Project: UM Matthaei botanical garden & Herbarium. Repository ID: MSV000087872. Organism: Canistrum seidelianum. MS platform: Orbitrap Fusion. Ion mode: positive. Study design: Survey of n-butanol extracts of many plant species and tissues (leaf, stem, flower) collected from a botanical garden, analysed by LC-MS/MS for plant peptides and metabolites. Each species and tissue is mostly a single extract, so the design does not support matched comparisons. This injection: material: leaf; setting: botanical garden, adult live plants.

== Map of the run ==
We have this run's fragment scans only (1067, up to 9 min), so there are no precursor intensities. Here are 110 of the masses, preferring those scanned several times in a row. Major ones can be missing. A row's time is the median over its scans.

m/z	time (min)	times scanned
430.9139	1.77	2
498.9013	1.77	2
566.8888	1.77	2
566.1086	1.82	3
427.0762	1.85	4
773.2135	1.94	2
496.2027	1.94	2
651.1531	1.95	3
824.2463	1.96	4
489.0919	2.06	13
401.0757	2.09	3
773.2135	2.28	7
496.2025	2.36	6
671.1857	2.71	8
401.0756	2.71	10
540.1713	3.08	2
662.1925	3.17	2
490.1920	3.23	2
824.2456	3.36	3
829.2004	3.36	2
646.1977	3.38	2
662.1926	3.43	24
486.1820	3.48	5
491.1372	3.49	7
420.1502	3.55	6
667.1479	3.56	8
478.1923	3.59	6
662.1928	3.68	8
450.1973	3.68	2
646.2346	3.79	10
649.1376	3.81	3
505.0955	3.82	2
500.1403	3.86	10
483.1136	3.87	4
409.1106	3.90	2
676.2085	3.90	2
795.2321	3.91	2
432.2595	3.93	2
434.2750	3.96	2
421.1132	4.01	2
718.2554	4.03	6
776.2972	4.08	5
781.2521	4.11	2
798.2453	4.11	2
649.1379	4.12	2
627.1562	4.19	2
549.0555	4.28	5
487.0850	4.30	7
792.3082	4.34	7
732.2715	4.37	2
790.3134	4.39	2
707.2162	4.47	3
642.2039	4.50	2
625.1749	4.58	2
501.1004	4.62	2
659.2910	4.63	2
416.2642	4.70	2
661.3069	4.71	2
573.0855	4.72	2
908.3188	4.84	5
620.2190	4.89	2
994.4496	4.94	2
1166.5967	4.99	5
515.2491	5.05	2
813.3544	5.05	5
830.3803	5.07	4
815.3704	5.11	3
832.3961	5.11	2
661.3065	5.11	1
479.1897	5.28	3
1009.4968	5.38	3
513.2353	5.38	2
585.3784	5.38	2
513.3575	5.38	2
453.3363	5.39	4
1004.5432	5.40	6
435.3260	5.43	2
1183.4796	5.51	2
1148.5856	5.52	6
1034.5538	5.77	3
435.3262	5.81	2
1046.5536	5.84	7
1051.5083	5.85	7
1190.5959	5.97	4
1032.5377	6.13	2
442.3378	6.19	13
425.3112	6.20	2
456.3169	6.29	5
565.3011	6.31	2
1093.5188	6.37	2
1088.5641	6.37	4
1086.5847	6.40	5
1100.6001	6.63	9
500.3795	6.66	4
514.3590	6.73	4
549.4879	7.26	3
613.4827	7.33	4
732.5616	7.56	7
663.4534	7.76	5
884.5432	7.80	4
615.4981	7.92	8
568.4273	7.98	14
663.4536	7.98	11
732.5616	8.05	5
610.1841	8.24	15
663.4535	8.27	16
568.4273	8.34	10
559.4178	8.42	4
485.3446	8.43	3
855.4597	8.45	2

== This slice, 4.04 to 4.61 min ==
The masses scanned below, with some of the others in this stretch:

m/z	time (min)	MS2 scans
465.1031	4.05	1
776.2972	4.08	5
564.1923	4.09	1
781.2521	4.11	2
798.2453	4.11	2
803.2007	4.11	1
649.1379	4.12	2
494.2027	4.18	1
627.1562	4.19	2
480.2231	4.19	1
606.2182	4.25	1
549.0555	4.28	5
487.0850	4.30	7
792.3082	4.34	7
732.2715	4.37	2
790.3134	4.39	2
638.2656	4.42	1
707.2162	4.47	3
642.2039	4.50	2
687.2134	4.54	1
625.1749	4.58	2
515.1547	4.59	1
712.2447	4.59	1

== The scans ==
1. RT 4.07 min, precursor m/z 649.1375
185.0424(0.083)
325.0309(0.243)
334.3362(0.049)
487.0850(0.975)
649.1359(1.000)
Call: [M+Na]+ of C27H30O17; a weak lead is q-Gal-glu, O=c1c(OC2OC(CO)C(O)C(O)C2O)c(-c2ccc(O)c(O)c2)oc2cc(OC3OC(CO)C(O)C(O)C3O)cc(O)c12 or something close to it. Likely class: Flavonoids.
Annotated peaks: 185.0424: C6H10NaO5+; 325.0309: C15H10NaO7+; 487.0850: C21H20NaO12+; 649.1359: C27H30NaO17+ precursor

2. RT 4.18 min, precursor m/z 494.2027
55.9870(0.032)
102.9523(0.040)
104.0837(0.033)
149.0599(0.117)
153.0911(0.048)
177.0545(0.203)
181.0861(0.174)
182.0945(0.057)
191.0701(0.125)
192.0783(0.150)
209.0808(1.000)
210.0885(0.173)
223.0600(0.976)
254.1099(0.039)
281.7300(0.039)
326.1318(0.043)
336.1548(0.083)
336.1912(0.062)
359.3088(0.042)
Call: Ion C24H32NO10+, likely [M+NH4]+ of C24H28O10; structure open.
Structure candidates for C24H28O10 [M+NH4]+, most likely first: COc1cc(C(=O)C(COC(C)=O)Oc2c(OC)cc(C)cc2OC)cc(OC)c1OC(C)=O (8%); COc1cc(C(OC(C)=O)C(C)Oc2c(OC)cc(C=CC(=O)O)cc2OC)cc(OC)c1O (in silico) (4%); not listed (88%)
Annotated peaks: 149.0599: C9H9O2+; 153.0911: C9H13O2+; 177.0545: C10H9O3+; 181.0861: C10H13O3+; 191.0701: C11H11O3+; 192.0783: C11H12O3+•; 209.0808: C11H13O4+; 210.0885: C11H14O4+•; 223.0600: C11H11O5+

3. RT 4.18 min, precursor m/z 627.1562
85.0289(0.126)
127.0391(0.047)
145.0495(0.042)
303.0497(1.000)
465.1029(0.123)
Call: Appears at about the same time as scan 1, and the two masses fit one molecule, C27H30O17, as [M+Na]+ there and [M+H]+ here. That would make the ion C27H31O17+.
Structure candidates for C27H30O17 [M+H]+, most likely first: q-Gal-glu, O=c1c(OC2OC(CO)C(O)C(O)C2O)c(-c2ccc(O)c(O)c2)oc2cc(OC3OC(CO)C(O)C(O)C3O)cc(O)c12 (24%); Quercetin 3-gentiobioside, O=c1c(OC2OC(COC3OC(CO)C(O)C(O)C3O)C(O)C(O)C2O)c(-c2ccc(O)c(O)c2)oc2cc(O)cc(O)c12 (7%); Quercetin 3-O-sophoroside, O=c1c(OC2OC(CO)C(O)C(O)C2OC2OC(CO)C(O)C(O)C2O)c(-c2ccc(O)c(O)c2)oc2cc(O)cc(O)c12 (7%); Quercetin-3,4'-O-di-beta-glucoside, O=c1c(OC2OC(CO)C(O)C(O)C2O)c(-c2ccc(OC3OC(CO)C(O)C(O)C3O)c(O)c2)oc2cc(O)cc(O)c12 (4%); Quercetin 3-beta-laminaribioside, O=c1c(OC2OC(CO)C(O)C(OC3OC(CO)C(O)C(O)C3O)C2O)c(-c2ccc(O)c(O)c2)oc2cc(O)cc(O)c12 (4%); not listed (54%)
Annotated peaks: 85.0289: C4H5O2+; 127.0391: C6H7O3+; 145.0495: C6H9O4+; 303.0497: C15H11O7+; 465.1029: C21H21O12+

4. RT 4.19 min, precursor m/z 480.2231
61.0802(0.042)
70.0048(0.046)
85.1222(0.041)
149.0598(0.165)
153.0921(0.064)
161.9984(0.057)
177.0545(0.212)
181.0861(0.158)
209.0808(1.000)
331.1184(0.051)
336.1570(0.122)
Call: Ion C24H34NO9+, likely [M+NH4]+ of C24H30O9; structure open.
Annotated peaks: 149.0598: C9H9O2+; 153.0921: C9H13O2+; 177.0545: C10H9O3+; 181.0861: C10H13O3+; 209.0808: C11H13O4+; 331.1184: C18H19O6+; 336.1570: C18H24O6+•

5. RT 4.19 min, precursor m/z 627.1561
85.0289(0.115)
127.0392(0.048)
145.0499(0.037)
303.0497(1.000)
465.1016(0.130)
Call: Comes out with scan 1, and together they fit one molecule, C27H30O17, as [M+Na]+ there and [M+H]+ here. The ion is then C27H31O17+.
Structure candidates for C27H30O17 [M+H]+, most likely first: q-Gal-glu, O=c1c(OC2OC(CO)C(O)C(O)C2O)c(-c2ccc(O)c(O)c2)oc2cc(OC3OC(CO)C(O)C(O)C3O)cc(O)c12 (24%); Quercetin 3-gentiobioside, O=c1c(OC2OC(COC3OC(CO)C(O)C(O)C3O)C(O)C(O)C2O)c(-c2ccc(O)c(O)c2)oc2cc(O)cc(O)c12 (7%); Quercetin 3-O-sophoroside, O=c1c(OC2OC(CO)C(O)C(O)C2OC2OC(CO)C(O)C(O)C2O)c(-c2ccc(O)c(O)c2)oc2cc(O)cc(O)c12 (7%); Quercetin-3,4'-O-di-beta-glucoside, O=c1c(OC2OC(CO)C(O)C(O)C2O)c(-c2ccc(OC3OC(CO)C(O)C(O)C3O)c(O)c2)oc2cc(O)cc(O)c12 (4%); Quercetin 3-beta-laminaribioside, O=c1c(OC2OC(CO)C(O)C(OC3OC(CO)C(O)C(O)C3O)C2O)c(-c2ccc(O)c(O)c2)oc2cc(O)cc(O)c12 (4%); not listed (54%)
Annotated peaks: 85.0289: C4H5O2+; 127.0392: C6H7O3+; 303.0497: C15H11O7+; 465.1016: C21H21O12+

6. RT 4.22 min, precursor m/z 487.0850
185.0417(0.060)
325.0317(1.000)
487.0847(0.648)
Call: The ion is C21H20NaO12+.
Structure candidates for C21H20O12 [M+Na]+, most likely first: O=c1c(O)c(-c2ccc(O)c(O)c2)oc2cc(O)cc(OC3OC(CO)C(O)C(O)C3O)c12 (15%); O=C1C(=O)C(c2ccc(O)c(O)c2)Oc2cc(OC3OC(CO)C(O)C(O)C3O)cc(O)c21 (6%); Bractein, O=C1C(=Cc2cc(O)c(O)c(O)c2)Oc2cc(O)cc(OC3OC(CO)C(O)C(O)C3O)c21 (5%); not listed (74%)
Annotated peaks: 185.0417: C6H10NaO5+; 325.0317: C15H10NaO7+; 487.0847: C21H20NaO12+ precursor

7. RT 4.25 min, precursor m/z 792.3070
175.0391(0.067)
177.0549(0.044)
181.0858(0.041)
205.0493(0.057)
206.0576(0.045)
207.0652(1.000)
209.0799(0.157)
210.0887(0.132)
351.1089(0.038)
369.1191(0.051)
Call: Ion C38H50NO17+, likely [M+NH4]+ of C38H46O17; structure open.
Annotated peaks: 175.0391: C10H7O3+; 177.0549: C10H9O3+; 181.0858: C10H13O3+; 205.0493: C11H9O4+; 207.0652: C11H11O4+; 210.0887: C11H14O4+•; 369.1191: C17H21O9+

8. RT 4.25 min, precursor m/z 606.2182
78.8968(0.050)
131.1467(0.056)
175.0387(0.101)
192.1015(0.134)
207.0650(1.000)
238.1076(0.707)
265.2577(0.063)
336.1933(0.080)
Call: Ion C29H36NO13+, likely [M+H]+ of C29H35NO13; structure open.
Annotated peaks: 175.0387: C10H7O3+; 192.1015: C11H14NO2+; 207.0650: C11H11O4+; 238.1076: C12H16NO4+

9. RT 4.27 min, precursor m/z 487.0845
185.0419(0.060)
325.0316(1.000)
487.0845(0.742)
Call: [M+Na]+ of C21H20O12; a weak lead is Hyperoside, O=c1c(OC2OC(CO)C(O)C(O)C2O)c(-c2ccc(O)c(O)c2)oc2cc(O)cc(O)c12 or something close to it. Likely class: Flavonoids.
Annotated peaks: 185.0419: C6H10NaO5+; 325.0316: C15H10NaO7+; 487.0845: C21H20NaO12+ precursor

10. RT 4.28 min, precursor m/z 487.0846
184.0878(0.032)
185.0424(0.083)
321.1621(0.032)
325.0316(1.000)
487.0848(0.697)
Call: Ion C21H20NaO12+, likely [M+Na]+ of C21H20O12; structure open. Likely class: Flavonoids.
Structure candidates for C21H20O12 [M+Na]+, most likely first: 6-Hydroxyluteolin 7-glucoside, O=c1cc(-c2ccc(O)c(O)c2)oc2cc(OC3OC(CO)C(O)C(O)C3O)c(O)c(O)c12 (16%); Quercimeritrin, O=c1c(O)c(-c2ccc(O)c(O)c2)oc2cc(OC3OC(CO)C(O)C(O)C3O)cc(O)c12 (4%); O=c1c(O)c(-c2ccc(O)c(O)c2)oc2cc(O)cc(OC3OC(CO)C(O)C(O)C3O)c12 (3%); 6-Hydroxykaempferol 7-O-, O=c1c(O)c(-c2ccc(O)cc2)oc2cc(OC3OC(CO)C(O)C(O)C3O)c(O)c(O)c12 (3%); Hypolaetin-8-glucoside, O=c1cc(-c2ccc(O)c(O)c2)oc2c(OC3OC(CO)C(O)C(O)C3O)c(O)cc(O)c12 (3%); not listed (71%)
Annotated peaks: 185.0424: C6H10NaO5+; 325.0316: C15H10NaO7+; 487.0848: C21H20NaO12+ precursor

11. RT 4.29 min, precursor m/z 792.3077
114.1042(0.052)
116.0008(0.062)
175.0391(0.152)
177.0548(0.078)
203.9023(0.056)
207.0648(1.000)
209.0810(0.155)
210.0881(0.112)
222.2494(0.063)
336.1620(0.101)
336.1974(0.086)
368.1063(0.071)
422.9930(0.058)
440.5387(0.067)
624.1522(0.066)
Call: Ion C38H50NO17+, likely [M+NH4]+ of C38H46O17; structure open.
Annotated peaks: 175.0391: C10H7O3+; 177.0548: C10H9O3+; 207.0648: C11H11O4+; 209.0810: C11H13O4+; 210.0881: C11H14O4+•; 336.1974: C22H26NO2+; 368.1063: C27H14NO+

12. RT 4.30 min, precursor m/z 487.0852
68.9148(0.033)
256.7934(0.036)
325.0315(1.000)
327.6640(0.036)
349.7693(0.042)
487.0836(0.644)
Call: Tentative composition C21H20NaO12+.
Structure candidates for C21H20O12 [M+Na]+, most likely first: Bractein, O=C1C(=Cc2cc(O)c(O)c(O)c2)Oc2cc(O)cc(OC3OC(CO)C(O)C(O)C3O)c21 (26%); Bracteatin 6-O-glucoside, O=C1C(=Cc2cc(O)c(O)c(O)c2)Oc2cc(OC3OC(CO)C(O)C(O)C3O)cc(O)c21 (6%); not listed (68%)
Annotated peaks: 325.0315: C15H10NaO7+; 487.0836: C21H20NaO12+ precursor

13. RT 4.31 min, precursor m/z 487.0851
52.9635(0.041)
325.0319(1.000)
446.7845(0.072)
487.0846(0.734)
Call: Ion C21H20NaO12+, likely [M+Na]+ of C21H20O12; structure open.
Structure candidates for C21H20O12 [M+Na]+, most likely first: Bractein, O=C1C(=Cc2cc(O)c(O)c(O)c2)Oc2cc(O)cc(OC3OC(CO)C(O)C(O)C3O)c21 (37%); Bracteatin 6-O-glucoside, O=C1C(=Cc2cc(O)c(O)c(O)c2)Oc2cc(OC3OC(CO)C(O)C(O)C3O)cc(O)c21 (12%); not listed (51%)
Annotated peaks: 325.0319: C15H10NaO7+; 487.0846: C21H20NaO12+ precursor

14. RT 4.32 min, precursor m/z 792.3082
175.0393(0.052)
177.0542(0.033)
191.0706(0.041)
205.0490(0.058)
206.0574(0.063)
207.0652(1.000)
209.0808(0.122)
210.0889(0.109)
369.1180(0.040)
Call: Ion C38H50NO17+, likely [M+NH4]+ of C38H46O17; structure open.
Annotated peaks: 175.0393: C10H7O3+; 191.0706: C11H11O3+; 205.0490: C11H9O4+; 207.0652: C11H11O4+; 209.0808: C11H13O4+; 210.0889: C11H14O4+•; 369.1180: C17H21O9+

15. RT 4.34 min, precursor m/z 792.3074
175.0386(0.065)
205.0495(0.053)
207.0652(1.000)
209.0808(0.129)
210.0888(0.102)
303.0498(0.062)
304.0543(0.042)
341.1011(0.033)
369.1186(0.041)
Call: Ion C38H50NO17+, likely [M+NH4]+ of C38H46O17; structure open.
Annotated peaks: 175.0386: C10H7O3+; 205.0495: C11H9O4+; 207.0652: C11H11O4+; 209.0808: C11H13O4+; 210.0888: C11H14O4+•; 303.0498: C15H11O7+; 369.1186: C17H21O9+

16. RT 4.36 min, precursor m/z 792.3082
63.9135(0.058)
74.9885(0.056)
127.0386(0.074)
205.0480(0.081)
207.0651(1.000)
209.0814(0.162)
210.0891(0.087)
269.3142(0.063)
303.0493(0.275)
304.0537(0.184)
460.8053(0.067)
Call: Ion C38H50NO17+, likely [M+NH4]+ of C38H46O17; structure open.
Annotated peaks: 127.0386: C6H7O3+; 207.0651: C11H11O4+; 209.0814: C11H13O4+; 303.0493: C15H11O7+

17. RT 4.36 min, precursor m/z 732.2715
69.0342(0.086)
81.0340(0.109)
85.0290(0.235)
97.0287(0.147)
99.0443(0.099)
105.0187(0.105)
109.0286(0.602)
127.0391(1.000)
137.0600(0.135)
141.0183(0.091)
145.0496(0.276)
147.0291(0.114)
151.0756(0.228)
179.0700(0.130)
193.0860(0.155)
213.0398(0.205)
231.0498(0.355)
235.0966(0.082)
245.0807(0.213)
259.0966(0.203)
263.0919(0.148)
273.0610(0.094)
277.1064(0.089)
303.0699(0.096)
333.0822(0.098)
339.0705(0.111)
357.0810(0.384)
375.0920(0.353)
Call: Ion C32H46NO18+, likely [M+NH4]+ of C32H42O18; structure open.
Annotated peaks: 69.0342: C4H5O+; 81.0340: C5H5O+; 85.0290: C4H5O2+; 97.0287: C5H5O2+; 99.0443: C5H7O2+; 105.0187: C3H5O4+; 109.0286: C6H5O2+; 127.0391: C6H7O3+; 137.0600: C8H9O2+; 141.0183: C6H5O4+; 145.0496: C6H9O4+; 147.0291: C5H7O5+; 151.0756: C9H11O2+; 179.0700: C10H11O3+; 193.0860: C11H13O3+; 213.0398: C9H9O6+; 231.0498: C9H11O7+; 235.0966: C13H15O4+; 245.0807: C14H13O4+; 259.0966: C15H15O4+; 263.0919: C14H15O5+; 273.0610: C11H13O8+; 277.1064: C15H17O5+; 303.0699: C12H15O9+; 333.0822: C13H17O10+; 339.0705: C15H15O9+; 357.0810: C15H17O10+; 375.0920: C15H19O11+

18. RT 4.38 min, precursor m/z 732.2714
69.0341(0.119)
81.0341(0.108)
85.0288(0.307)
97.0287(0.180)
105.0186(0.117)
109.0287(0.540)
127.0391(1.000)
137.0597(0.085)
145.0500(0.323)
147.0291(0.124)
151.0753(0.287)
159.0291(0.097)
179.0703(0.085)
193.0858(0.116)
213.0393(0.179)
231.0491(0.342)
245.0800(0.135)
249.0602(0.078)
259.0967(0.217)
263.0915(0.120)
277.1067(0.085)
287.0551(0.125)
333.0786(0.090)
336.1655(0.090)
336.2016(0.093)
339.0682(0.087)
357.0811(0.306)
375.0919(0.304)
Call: Ion C32H46NO18+, likely [M+NH4]+ of C32H42O18; structure open.
Annotated peaks: 69.0341: C4H5O+; 81.0341: C5H5O+; 85.0288: C4H5O2+; 97.0287: C5H5O2+; 105.0186: C3H5O4+; 109.0287: C6H5O2+; 127.0391: C6H7O3+; 137.0597: C8H9O2+; 145.0500: C6H9O4+; 147.0291: C5H7O5+; 151.0753: C9H11O2+; 159.0291: C6H7O5+; 179.0703: C10H11O3+; 193.0858: C11H13O3+; 213.0393: C9H9O6+; 231.0491: C9H11O7+; 245.0800: C14H13O4+; 249.0602: C9H13O8+; 259.0967: C15H15O4+; 263.0915: C14H15O5+; 277.1067: C15H17O5+; 287.0551: C15H11O6+; 336.1655: C14H26NO8+; 336.2016: C15H30NO7+; 357.0811: C15H17O10+; 375.0919: C15H19O11+

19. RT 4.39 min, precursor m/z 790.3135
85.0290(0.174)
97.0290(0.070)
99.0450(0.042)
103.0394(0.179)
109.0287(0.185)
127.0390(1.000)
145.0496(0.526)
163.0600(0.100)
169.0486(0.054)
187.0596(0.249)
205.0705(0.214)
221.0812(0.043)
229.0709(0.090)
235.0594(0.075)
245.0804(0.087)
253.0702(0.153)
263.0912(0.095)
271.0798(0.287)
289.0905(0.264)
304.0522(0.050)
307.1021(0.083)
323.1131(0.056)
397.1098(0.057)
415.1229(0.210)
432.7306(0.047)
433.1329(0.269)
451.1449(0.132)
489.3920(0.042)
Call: Tentative composition C35H52NO19+.
Annotated peaks: 85.0290: C4H5O2+; 97.0290: C5H5O2+; 99.0450: C5H7O2+; 103.0394: C4H7O3+; 109.0287: C6H5O2+; 127.0390: C6H7O3+; 145.0496: C6H9O4+; 163.0600: C6H11O5+; 187.0596: C8H11O5+; 205.0705: C8H13O6+; 221.0812: C12H13O4+; 229.0709: C10H13O6+; 235.0594: C12H11O5+; 245.0804: C14H13O4+; 253.0702: C12H13O6+; 263.0912: C14H15O5+; 307.1021: C12H19O9+; 323.1131: C16H19O7+; 415.1229: C18H23O11+; 433.1329: C18H25O12+; 451.1449: C18H27O13+

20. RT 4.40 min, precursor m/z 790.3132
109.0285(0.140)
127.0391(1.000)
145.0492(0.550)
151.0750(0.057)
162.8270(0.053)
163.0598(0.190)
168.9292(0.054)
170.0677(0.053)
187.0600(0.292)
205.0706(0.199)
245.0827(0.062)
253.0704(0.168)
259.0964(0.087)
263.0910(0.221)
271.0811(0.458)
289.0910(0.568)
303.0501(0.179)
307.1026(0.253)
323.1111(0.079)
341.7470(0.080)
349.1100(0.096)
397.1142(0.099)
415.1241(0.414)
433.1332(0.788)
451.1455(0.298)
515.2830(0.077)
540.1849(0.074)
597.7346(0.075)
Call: Tentative composition C35H52NO19+.
Annotated peaks: 109.0285: C6H5O2+; 127.0391: C6H7O3+; 145.0492: C6H9O4+; 151.0750: C9H11O2+; 163.0598: C6H11O5+; 187.0600: C8H11O5+; 205.0706: C8H13O6+; 253.0704: C12H13O6+; 259.0964: C15H15O4+; 263.0910: C14H15O5+; 271.0811: C12H15O7+; 289.0910: C12H17O8+; 303.0501: C15H11O7+; 307.1026: C12H19O9+; 323.1111: C16H19O7+; 397.1142: C18H21O10+; 415.1241: C18H23O11+; 433.1332: C18H25O12+; 451.1455: C18H27O13+; 515.2830: C26H43O10+

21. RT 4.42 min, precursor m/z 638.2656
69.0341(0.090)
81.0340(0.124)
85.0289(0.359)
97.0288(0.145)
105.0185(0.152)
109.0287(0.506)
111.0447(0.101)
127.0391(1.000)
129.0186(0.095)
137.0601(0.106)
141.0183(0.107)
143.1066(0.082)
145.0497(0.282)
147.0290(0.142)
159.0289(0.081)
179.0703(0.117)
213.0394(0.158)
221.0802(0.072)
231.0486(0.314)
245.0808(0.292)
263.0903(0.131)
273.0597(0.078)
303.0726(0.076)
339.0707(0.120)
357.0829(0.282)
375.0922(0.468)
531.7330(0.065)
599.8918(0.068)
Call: Ion C27H44NO16+, likely [M+NH4]+ of C27H40O16; structure open.
Annotated peaks: 69.0341: C4H5O+; 81.0340: C5H5O+; 85.0289: C4H5O2+; 97.0288: C5H5O2+; 105.0185: C3H5O4+; 109.0287: C6H5O2+; 111.0447: C6H7O2+; 127.0391: C6H7O3+; 129.0186: C5H5O4+; 137.0601: C8H9O2+; 141.0183: C6H5O4+; 143.1066: C8H15O2+; 145.0497: C6H9O4+; 147.0290: C5H7O5+; 159.0289: C6H7O5+; 179.0703: C10H11O3+; 213.0394: C9H9O6+; 221.0802: C12H13O4+; 245.0808: C14H13O4+; 263.0903: C14H15O5+; 273.0597: C11H13O8+; 303.0726: C12H15O9+; 339.0707: C15H15O9+; 357.0829: C15H17O10+; 375.0922: C15H19O11+

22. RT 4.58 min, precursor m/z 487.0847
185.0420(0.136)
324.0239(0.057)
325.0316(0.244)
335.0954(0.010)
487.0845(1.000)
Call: [M+Na]+ of C21H20O12; a weak lead is Hyperoside, O=c1c(OC2OC(CO)C(O)C(O)C2O)c(-c2ccc(O)c(O)c2)oc2cc(O)cc(O)c12 or something close to it. Likely class: Flavonoids.
Annotated peaks: 185.0420: C6H10NaO5+; 324.0239: C15H9NaO7+•; 325.0316: C15H10NaO7+; 487.0845: C21H20NaO12+ precursor

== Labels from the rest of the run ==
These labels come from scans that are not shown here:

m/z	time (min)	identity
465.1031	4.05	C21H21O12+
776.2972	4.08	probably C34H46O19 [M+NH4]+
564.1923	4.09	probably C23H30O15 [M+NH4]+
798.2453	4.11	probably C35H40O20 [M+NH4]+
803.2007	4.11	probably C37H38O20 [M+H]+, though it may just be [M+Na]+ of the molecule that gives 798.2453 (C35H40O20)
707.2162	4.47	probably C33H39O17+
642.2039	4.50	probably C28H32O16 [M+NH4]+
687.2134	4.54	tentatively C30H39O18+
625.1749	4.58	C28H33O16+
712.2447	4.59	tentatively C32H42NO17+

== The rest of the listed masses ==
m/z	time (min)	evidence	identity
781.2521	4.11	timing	probably [M+Na]+ of the molecule that gives 776.2972 (C34H46O19)
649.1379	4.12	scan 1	tentatively q-Gal-glu or an isomer, C27H30O17 [M+Na]+
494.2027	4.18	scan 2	probably C24H28O10 [M+NH4]+
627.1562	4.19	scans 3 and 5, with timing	probably [M+H]+ of the molecule that gives 649.1379 (tentatively q-Gal-glu or an isomer)
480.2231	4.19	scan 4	probably C24H30O9 [M+NH4]+
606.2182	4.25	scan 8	probably C29H35NO13 [M+H]+
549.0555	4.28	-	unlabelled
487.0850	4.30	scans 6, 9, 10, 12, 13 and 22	tentatively Hyperoside or an isomer, C21H20O12 [M+Na]+
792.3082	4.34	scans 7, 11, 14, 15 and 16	probably C38H46O17 [M+NH4]+
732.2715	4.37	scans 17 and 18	probably C32H42O18 [M+NH4]+
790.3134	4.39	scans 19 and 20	tentatively C35H52NO19+
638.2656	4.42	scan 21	probably C27H40O16 [M+NH4]+
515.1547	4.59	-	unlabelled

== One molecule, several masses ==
- At 4.08 min, 2 masses probably come from one molecule, C34H46O19: 776.2972 [M+NH4]+ and 781.2521 [M+Na]+.
- At 4.12 min, 2 masses probably come from one molecule, tentatively q-Gal-glu or an isomer (C27H30O17): 649.1379 [M+Na]+ and 627.1562 [M+H]+.